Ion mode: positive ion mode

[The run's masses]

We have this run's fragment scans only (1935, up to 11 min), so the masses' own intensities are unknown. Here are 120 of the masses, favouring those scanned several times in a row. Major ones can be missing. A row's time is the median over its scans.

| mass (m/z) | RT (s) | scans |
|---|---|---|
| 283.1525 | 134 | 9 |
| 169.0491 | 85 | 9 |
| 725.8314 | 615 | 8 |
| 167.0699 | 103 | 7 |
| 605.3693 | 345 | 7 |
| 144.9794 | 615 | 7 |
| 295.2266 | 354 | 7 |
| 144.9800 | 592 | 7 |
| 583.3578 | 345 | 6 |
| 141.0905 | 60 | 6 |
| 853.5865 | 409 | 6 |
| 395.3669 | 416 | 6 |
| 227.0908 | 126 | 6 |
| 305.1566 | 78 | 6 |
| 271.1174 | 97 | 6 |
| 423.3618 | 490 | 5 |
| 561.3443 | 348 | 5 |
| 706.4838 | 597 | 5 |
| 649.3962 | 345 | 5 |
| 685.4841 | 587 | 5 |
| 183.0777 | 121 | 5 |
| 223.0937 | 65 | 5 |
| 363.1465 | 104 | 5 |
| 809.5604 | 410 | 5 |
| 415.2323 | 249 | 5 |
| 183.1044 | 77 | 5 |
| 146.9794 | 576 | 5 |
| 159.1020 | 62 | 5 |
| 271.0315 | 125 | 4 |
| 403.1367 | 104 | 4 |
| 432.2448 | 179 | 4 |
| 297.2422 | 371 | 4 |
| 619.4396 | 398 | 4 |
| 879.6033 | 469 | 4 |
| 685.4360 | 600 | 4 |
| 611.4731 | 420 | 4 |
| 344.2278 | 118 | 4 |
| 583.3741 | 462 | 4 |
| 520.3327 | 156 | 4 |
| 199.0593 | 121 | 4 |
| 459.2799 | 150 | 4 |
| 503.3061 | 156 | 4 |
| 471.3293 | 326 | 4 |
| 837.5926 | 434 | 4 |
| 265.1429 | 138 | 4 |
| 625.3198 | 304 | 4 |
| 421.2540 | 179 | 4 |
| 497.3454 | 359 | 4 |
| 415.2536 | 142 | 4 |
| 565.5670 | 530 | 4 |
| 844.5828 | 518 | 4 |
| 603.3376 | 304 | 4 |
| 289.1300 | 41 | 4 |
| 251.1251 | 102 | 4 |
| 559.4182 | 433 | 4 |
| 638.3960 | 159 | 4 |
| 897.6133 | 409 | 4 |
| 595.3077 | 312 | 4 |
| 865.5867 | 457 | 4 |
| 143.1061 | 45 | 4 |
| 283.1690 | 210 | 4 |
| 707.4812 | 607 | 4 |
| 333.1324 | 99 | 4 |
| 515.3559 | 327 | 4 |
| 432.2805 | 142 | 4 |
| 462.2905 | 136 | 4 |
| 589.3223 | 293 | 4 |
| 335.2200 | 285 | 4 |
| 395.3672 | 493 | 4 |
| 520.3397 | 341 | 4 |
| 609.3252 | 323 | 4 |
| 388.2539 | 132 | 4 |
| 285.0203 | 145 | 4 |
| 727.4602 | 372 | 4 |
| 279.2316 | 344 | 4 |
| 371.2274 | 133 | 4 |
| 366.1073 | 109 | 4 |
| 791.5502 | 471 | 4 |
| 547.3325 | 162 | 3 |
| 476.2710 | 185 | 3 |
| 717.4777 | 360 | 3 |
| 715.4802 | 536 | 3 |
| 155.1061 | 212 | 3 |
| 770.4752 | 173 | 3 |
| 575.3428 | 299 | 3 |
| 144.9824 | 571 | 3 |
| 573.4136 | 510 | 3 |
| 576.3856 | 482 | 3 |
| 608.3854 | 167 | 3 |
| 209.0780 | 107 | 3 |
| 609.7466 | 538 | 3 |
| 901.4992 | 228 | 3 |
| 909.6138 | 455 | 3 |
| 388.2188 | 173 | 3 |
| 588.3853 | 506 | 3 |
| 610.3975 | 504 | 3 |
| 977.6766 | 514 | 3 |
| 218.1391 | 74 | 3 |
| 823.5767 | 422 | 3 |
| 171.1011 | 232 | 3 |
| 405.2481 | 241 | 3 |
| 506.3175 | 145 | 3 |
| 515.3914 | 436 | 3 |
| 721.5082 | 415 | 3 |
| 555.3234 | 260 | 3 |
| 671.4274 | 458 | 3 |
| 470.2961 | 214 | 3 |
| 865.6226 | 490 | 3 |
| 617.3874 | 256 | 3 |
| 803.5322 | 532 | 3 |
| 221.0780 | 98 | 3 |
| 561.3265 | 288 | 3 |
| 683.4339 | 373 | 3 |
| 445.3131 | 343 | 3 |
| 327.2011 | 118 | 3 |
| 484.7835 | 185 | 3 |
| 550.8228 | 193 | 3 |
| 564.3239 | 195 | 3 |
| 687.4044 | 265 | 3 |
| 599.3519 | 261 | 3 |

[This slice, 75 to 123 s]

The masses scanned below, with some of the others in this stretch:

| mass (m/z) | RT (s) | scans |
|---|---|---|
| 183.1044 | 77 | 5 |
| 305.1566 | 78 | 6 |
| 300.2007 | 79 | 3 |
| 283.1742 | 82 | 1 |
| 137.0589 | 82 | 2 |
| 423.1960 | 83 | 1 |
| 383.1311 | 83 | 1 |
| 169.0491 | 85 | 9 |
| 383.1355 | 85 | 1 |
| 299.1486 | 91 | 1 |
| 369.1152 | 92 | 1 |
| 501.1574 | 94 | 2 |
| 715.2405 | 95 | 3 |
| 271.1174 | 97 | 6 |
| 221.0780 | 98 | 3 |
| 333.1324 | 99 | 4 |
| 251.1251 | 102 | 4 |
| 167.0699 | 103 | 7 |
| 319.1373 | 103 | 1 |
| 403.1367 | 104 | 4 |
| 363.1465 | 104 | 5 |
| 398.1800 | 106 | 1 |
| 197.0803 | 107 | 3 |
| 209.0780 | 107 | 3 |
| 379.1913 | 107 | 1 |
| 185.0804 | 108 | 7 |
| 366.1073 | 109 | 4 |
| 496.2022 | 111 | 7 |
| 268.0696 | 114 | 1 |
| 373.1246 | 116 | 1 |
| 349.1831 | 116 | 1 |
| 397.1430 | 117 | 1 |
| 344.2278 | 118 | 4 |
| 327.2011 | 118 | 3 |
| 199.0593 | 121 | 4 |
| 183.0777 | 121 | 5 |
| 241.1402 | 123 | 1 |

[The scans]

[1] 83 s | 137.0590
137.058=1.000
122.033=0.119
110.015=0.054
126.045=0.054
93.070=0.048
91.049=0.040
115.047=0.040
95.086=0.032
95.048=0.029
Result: Best ion formula, uncertain: C8H9O2+. This scan alone may not settle the call.

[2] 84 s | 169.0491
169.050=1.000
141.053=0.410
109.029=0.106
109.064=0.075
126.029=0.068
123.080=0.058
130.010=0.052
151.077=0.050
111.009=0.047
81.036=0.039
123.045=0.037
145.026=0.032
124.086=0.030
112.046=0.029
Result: C8H9O4+; most likely C8H8O4 as [M+H]+. No structure assigned.

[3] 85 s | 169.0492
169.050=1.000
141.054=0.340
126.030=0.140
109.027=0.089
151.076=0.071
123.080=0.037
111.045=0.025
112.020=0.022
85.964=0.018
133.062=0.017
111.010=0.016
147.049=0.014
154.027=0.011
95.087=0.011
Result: [M+H]+ of C8H8O4; best candidate, uncertain: 2,6-Dimethoxyquinone, COC1=CC(=O)C=C(OC)C1=O. This scan alone may not settle the call.
Peaks:
m/z 169.050 C8H9O4+ precursor
m/z 141.054 C7H9O3+ loss of CO
m/z 126.030 C6H6O3+•
m/z 109.027 C6H5O2+ loss of C2H4O2
Possible structures for C8H8O4 [M+H]+ (probability):
2,6-Dimethoxyquinone, COC1=CC(=O)C=C(OC)C1=O, p=68%
2,5-Dimethoxy-1,4-benzoquinone, COC1=CC(=O)C(OC)=CC1=O, p=7%
3,5-dimethoxycyclohexa-3,5-diene-1,2-dione, COC1=CC(=O)C(=O)C(OC)=C1, p=3%
4,5-dimethoxycyclohexa-3,5-diene-1,2-dione, COC1=CC(=O)C(=O)C=C1OC, p=3%
none of these, p=19%

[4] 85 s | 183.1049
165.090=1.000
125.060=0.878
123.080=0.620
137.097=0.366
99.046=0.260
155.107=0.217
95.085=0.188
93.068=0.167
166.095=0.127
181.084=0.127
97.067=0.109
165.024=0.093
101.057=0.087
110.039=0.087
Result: No confident match or formula.

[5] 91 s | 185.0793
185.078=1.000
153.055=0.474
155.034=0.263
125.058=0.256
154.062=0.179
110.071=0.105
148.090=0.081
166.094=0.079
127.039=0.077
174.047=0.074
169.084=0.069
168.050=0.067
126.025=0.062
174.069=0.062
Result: Mass differences fit C2H4O2 to 125.058. Low-mass fragments fit 127.039 C6H7O3+.

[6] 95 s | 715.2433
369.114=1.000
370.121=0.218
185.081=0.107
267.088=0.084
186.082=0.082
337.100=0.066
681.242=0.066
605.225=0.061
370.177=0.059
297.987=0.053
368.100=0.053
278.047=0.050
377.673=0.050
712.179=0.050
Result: Best ion formula, uncertain: C32H43O18+. This scan alone may not settle the call.

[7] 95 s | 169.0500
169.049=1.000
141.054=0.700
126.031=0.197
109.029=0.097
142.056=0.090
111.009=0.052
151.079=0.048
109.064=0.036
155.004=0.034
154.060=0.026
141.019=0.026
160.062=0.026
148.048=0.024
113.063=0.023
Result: C8H9O4+; most likely C8H8O4 as [M+H]+. No structure assigned. This scan alone may not settle the call.
Peaks:
m/z 169.049 C8H9O4+ precursor
m/z 141.054 C7H9O3+ loss of CO
m/z 126.031 C6H6O3+•
Possible structures for C8H8O4 [M+H]+ (probability):
2,6-Dimethoxyquinone, COC1=CC(=O)C=C(OC)C1=O, p=23%
3-hydroxy-4-methoxy-6-oxocyclohexa-2,4-diene-1-carbaldehyde, COC1=CC(=O)C(C=O)C=C1O, p=8%
3-methoxy-5-methylcyclohex-5-ene-1,2,4-trione, COC1C(=O)C(=O)C=C(C)C1=O, p=5%
none of these, p=64%

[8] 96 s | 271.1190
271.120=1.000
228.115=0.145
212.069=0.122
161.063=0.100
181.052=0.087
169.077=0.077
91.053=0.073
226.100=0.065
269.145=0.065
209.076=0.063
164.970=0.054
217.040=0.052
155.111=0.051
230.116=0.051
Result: No annotation.

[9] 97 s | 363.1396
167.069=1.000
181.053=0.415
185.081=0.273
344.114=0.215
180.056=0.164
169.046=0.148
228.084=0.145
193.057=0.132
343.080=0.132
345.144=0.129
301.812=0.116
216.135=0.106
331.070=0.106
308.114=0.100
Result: Unknown.

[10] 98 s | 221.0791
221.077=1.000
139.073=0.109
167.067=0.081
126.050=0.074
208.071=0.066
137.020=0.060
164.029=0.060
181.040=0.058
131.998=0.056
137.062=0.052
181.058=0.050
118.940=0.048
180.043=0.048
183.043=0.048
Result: Best ion formula, uncertain: C10H14NaO4+. This scan alone may not settle the call.

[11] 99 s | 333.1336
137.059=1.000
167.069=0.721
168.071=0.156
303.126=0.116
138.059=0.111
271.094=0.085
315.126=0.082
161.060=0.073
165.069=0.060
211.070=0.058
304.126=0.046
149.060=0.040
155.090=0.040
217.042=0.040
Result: Best ion formula, uncertain: C18H21O6+. This scan alone may not settle the call.
Peaks:
m/z 167.069 C9H11O3+
m/z 165.069 C13H9+
m/z 161.060 C10H9O2+
m/z 137.059 C8H9O2+

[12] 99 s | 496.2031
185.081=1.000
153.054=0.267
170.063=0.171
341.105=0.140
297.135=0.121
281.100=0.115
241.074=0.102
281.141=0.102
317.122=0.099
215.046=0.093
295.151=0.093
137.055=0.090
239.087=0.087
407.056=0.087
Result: Ion formula C20H34NO13+; adduct and structure open. This scan alone may not settle the call.

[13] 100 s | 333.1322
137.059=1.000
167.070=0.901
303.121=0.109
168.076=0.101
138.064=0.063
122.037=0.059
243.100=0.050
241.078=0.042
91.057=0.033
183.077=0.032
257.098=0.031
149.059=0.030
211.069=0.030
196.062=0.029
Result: Best ion formula, uncertain: C18H21O6+. This scan alone may not settle the call.
Peaks:
m/z 303.121 C17H19O5+ loss of CH2O
m/z 243.100 C15H15O3+ loss of C3H6O3
m/z 168.076 C9H12O3+•
m/z 167.070 C9H11O3+
m/z 137.059 C8H9O2+

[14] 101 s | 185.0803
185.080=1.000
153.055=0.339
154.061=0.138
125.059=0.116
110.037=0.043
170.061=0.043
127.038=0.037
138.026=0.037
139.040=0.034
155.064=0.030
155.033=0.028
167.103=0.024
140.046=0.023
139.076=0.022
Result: [M+H]+ of C9H12O4; probably 3,4,5-Trimethoxyphenol, COc1cc(O)cc(OC)c1OC or a near isomer. This scan alone may not settle the call.
Peaks:
m/z 185.080 C9H13O4+ precursor
m/z 155.033 C7H7O4+ loss of C2H6
m/z 153.055 C8H9O3+ loss of CH4O
m/z 127.038 C6H7O3+ loss of C3H6O
m/z 125.059 C7H9O2+ loss of C2H4O2
m/z 110.037 C6H6O2+•
Possible structures for C9H12O4 [M+H]+ (probability):
3,4,5-Trimethoxyphenol, COc1cc(O)cc(OC)c1OC, p=31%
2,4,5-trimethoxyphenol, COc1cc(OC)c(OC)cc1O, p=14%
2,3,5-trimethoxyphenol, COc1cc(O)c(OC)c(OC)c1, p=4%
2,4,6-Trimethoxyphenol, COc1cc(OC)c(O)c(OC)c1, p=4%
none of these, p=47%

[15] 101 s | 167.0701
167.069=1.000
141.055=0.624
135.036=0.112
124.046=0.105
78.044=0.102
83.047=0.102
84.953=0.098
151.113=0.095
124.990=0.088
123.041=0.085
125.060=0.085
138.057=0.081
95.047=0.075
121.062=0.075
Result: C9H11O3+; most likely C9H10O3 as [M+H]+. No structure assigned.

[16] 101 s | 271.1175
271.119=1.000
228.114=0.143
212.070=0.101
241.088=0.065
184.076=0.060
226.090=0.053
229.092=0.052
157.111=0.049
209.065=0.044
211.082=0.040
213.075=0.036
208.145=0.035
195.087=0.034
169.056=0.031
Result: No annotation.

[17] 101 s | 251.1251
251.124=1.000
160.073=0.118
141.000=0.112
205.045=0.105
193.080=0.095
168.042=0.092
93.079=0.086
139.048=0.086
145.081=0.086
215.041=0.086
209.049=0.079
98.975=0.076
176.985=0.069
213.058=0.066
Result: Best ion formula, uncertain: C12H20NaO4+. This scan alone may not settle the call.

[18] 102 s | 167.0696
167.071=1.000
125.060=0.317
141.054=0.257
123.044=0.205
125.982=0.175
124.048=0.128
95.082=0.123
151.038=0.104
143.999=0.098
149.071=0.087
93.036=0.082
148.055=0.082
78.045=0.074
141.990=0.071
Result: Best ion formula, uncertain: C9H11O3+.

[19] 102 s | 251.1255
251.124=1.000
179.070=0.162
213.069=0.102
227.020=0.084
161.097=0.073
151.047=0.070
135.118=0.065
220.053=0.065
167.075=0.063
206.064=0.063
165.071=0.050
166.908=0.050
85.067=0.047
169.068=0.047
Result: Ion formula C12H20NaO4+; adduct and structure open. This scan alone may not settle the call.

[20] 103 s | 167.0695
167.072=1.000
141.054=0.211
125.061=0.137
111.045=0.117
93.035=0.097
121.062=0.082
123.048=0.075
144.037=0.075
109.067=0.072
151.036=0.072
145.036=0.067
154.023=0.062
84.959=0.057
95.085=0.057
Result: Mass differences fit CH2O2 to 121.062. Low-mass fragments fit 141.054 C7H9O3+, 95.085 C7H11+.

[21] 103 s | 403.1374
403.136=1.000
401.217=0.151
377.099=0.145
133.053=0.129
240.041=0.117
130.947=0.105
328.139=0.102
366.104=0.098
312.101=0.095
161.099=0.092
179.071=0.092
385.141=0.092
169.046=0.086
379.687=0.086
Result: Best ion formula, uncertain: C19H24NaO8+. This scan alone may not settle the call.

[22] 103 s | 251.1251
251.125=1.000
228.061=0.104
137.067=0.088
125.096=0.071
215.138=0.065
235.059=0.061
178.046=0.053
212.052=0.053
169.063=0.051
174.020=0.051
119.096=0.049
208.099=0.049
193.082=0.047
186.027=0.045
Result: Ion formula C12H20NaO4+; adduct and structure open. This scan alone may not settle the call.

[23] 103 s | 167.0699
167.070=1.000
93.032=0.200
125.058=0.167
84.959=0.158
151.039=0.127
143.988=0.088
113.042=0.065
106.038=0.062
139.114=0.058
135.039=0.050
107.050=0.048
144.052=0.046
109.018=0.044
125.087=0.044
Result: C9H11O3+; most likely C9H10O3 as [M+H]+. No structure assigned.

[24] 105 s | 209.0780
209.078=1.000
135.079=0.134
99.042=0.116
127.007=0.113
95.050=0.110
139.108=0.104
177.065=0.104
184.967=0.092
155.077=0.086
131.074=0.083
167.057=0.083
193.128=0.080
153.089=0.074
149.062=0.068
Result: Best ion formula, uncertain: C9H14NaO4+. This scan alone may not settle the call.

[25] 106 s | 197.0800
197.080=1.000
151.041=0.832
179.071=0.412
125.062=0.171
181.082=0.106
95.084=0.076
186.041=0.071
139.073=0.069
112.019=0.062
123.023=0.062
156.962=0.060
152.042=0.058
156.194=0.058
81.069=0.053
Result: Ion formula C10H13O4+; adduct and structure open. This scan alone may not settle the call.

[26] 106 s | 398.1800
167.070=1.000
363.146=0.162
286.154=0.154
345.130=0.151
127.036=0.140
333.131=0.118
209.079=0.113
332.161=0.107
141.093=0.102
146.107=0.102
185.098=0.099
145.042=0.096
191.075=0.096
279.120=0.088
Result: Best ion formula, uncertain: C19H28NO8+.
Peaks:
m/z 333.131 C18H21O6+
m/z 286.154 C18H22O3+•
m/z 167.070 C9H11O3+

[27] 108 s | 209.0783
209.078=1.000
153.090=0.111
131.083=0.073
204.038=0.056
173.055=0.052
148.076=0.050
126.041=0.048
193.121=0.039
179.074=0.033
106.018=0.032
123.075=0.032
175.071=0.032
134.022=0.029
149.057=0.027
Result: Best ion formula, uncertain: C9H14NaO4+. This scan alone may not settle the call.

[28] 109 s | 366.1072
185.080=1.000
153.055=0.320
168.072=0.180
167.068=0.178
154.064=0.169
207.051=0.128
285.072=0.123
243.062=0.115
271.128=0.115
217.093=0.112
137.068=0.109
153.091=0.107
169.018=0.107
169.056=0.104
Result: Unassigned.

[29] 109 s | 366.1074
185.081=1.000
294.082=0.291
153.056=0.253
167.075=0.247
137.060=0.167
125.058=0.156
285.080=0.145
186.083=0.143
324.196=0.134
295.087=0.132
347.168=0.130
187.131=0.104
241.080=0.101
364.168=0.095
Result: Unassigned.

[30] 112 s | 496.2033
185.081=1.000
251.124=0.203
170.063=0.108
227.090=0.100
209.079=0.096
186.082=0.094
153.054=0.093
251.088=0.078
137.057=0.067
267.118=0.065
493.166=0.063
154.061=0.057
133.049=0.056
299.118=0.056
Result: [M+NH4]+ of C20H30O13; a weak lead is COc1cc(OC2OC(COC3OCC(O)C(O)C3O)C(O)C(O)C2O)cc(OC)c1OC or something close to it.
Peaks:
m/z 227.090 C11H15O5+
m/z 185.081 C9H13O4+
m/z 153.054 C8H9O3+
m/z 133.049 C5H9O4+

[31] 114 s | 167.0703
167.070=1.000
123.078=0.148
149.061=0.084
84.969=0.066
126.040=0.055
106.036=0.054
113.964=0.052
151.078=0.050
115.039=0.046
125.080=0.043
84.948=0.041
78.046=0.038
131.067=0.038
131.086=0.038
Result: Best ion formula, uncertain: C9H11O3+.

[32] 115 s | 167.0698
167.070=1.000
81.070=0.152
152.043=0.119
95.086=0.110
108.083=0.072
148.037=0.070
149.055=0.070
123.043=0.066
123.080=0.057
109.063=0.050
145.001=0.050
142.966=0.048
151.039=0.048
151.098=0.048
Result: Ion formula C9H11O3+; adduct and structure open.

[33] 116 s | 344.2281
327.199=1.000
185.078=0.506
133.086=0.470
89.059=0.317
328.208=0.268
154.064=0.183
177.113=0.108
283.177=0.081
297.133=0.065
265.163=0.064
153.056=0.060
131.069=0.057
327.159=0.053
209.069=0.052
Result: [M+NH4]+ of C14H30O8, probably heptaethylene glycol, OCCOCCOCCOCCOCCOCCOCCO.
Peaks:
m/z 327.199 C14H31O8+ loss of NH3
m/z 265.163 C12H25O6+ from *CCOCCOCCOCCOCCOCCO
m/z 177.113 C11H15NO+•
m/z 133.086 C6H13O3+ from *CCOCCOCCO
m/z 131.069 C6H11O3+
m/z 89.059 C4H9O2+ from *CCOCCO
Possible structures for C14H30O8 [M+NH4]+ (probability):
heptaethylene glycol, OCCOCCOCCOCCOCCOCCOCCO, p=84%
none of these, p=16%

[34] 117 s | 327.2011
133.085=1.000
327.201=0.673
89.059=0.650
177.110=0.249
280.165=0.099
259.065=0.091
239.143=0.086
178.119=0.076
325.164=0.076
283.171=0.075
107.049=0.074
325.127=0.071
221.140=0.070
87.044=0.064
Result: Appears at about the same time as scan 33, and together they fit one molecule, C14H30O8, as [M+NH4]+ there and [M+H]+ here. [M+H]+ of C14H30O8; best candidate, uncertain: heptaethylene glycol, OCCOCCOCCOCCOCCOCCOCCO. This scan alone may not settle the call.
Peaks:
m/z 327.201 C14H31O8+ precursor
m/z 133.085 C6H13O3+
m/z 107.049 C7H7O+
m/z 89.059 C4H9O2+
m/z 87.044 C4H7O2+
Possible structures for C14H30O8 [M+H]+ (probability):
heptaethylene glycol, OCCOCCOCCOCCOCCOCCOCCO, p=54%
CCOC(O)COCCOCCOCCOCCOCCO, p=3%
none of these, p=43%

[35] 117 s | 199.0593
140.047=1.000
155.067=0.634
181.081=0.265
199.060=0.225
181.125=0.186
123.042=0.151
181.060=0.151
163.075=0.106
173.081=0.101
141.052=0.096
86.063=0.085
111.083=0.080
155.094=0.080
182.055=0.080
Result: [M+H]+ of C9H10O5; best candidate, uncertain: Syringic acid, COc1cc(C(=O)O)cc(OC)c1O.

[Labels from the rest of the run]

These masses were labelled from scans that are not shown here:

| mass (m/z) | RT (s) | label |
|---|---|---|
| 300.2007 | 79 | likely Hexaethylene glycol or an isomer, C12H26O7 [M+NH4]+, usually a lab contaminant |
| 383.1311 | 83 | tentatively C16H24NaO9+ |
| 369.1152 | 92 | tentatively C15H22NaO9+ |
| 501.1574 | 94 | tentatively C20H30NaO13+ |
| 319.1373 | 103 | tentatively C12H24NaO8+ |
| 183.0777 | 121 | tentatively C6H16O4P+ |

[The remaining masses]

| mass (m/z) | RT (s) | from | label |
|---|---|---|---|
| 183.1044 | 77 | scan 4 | unknown |
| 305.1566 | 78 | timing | probably [M+Na]+ of the molecule that gives 300.2007 (likely Hexaethylene glycol or an isomer), usually a lab contaminant |
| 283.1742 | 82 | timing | probably [M+H]+ of the molecule that gives 300.2007 (likely Hexaethylene glycol or an isomer), usually a lab contaminant |
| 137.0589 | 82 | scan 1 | tentatively C8H9O2+ |
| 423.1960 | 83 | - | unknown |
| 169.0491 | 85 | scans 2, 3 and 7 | tentatively 2,6-Dimethoxyquinone, C8H8O4 [M+H]+ |
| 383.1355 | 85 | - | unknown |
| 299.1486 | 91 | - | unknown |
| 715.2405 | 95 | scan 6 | tentatively C32H43O18+ |
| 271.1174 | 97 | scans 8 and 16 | unknown |
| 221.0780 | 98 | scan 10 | tentatively C10H14NaO4+ |
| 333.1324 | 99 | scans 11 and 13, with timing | probably [2M+H]+ of the molecule that gives 167.0699 (C9H10O3) |
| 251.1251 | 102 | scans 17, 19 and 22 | tentatively C12H20NaO4+ |
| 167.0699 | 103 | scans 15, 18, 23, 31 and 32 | probably C9H10O3 [M+H]+ |
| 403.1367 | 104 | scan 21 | tentatively C19H24NaO8+ |
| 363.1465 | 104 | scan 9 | unknown |
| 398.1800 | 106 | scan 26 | tentatively C19H28NO8+ |
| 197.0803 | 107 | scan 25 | probably C10H13O4+ |
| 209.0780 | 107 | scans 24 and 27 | tentatively C9H14NaO4+ |
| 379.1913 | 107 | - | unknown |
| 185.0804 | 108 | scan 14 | likely 3,4,5-Trimethoxyphenol or an isomer, C9H12O4 [M+H]+ |
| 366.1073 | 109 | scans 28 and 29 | unknown |
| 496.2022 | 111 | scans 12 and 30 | tentatively COc1cc(OC2OC(COC3OCC(O)C(O)C3O)C(O)C(O)C2O)cc(OC)c1OC or an isomer, C20H30O13 [M+NH4]+ |
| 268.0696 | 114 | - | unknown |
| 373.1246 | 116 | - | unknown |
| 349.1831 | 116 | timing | probably [M+Na]+ of the molecule that gives 344.2278 (likely heptaethylene glycol), usually a lab contaminant |
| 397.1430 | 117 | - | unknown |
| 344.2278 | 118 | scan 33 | likely heptaethylene glycol, C14H30O8 [M+NH4]+, usually a lab contaminant |
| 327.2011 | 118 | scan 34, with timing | probably [M+H]+ of the molecule that gives 344.2278 (likely heptaethylene glycol), usually a lab contaminant |
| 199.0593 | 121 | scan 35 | tentatively Syringic acid, C9H10O5 [M+H]+ |
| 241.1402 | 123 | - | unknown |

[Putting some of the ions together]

- At 79 s, 3 masses probably come from one molecule, likely Hexaethylene glycol or an isomer (C12H26O7), usually a lab contaminant: 300.2007 [M+NH4]+, 283.1742 [M+H]+ and 305.1566 [M+Na]+.
- At 103 s, 2 masses probably come from one molecule, C9H10O3: 167.0699 [M+H]+ and 333.1324 [2M+H]+.
- At 118 s, 3 masses probably come from one molecule, likely heptaethylene glycol (C14H30O8), usually a lab contaminant: 344.2278 [M+NH4]+, 327.2011 [M+H]+ and 349.1831 [M+Na]+.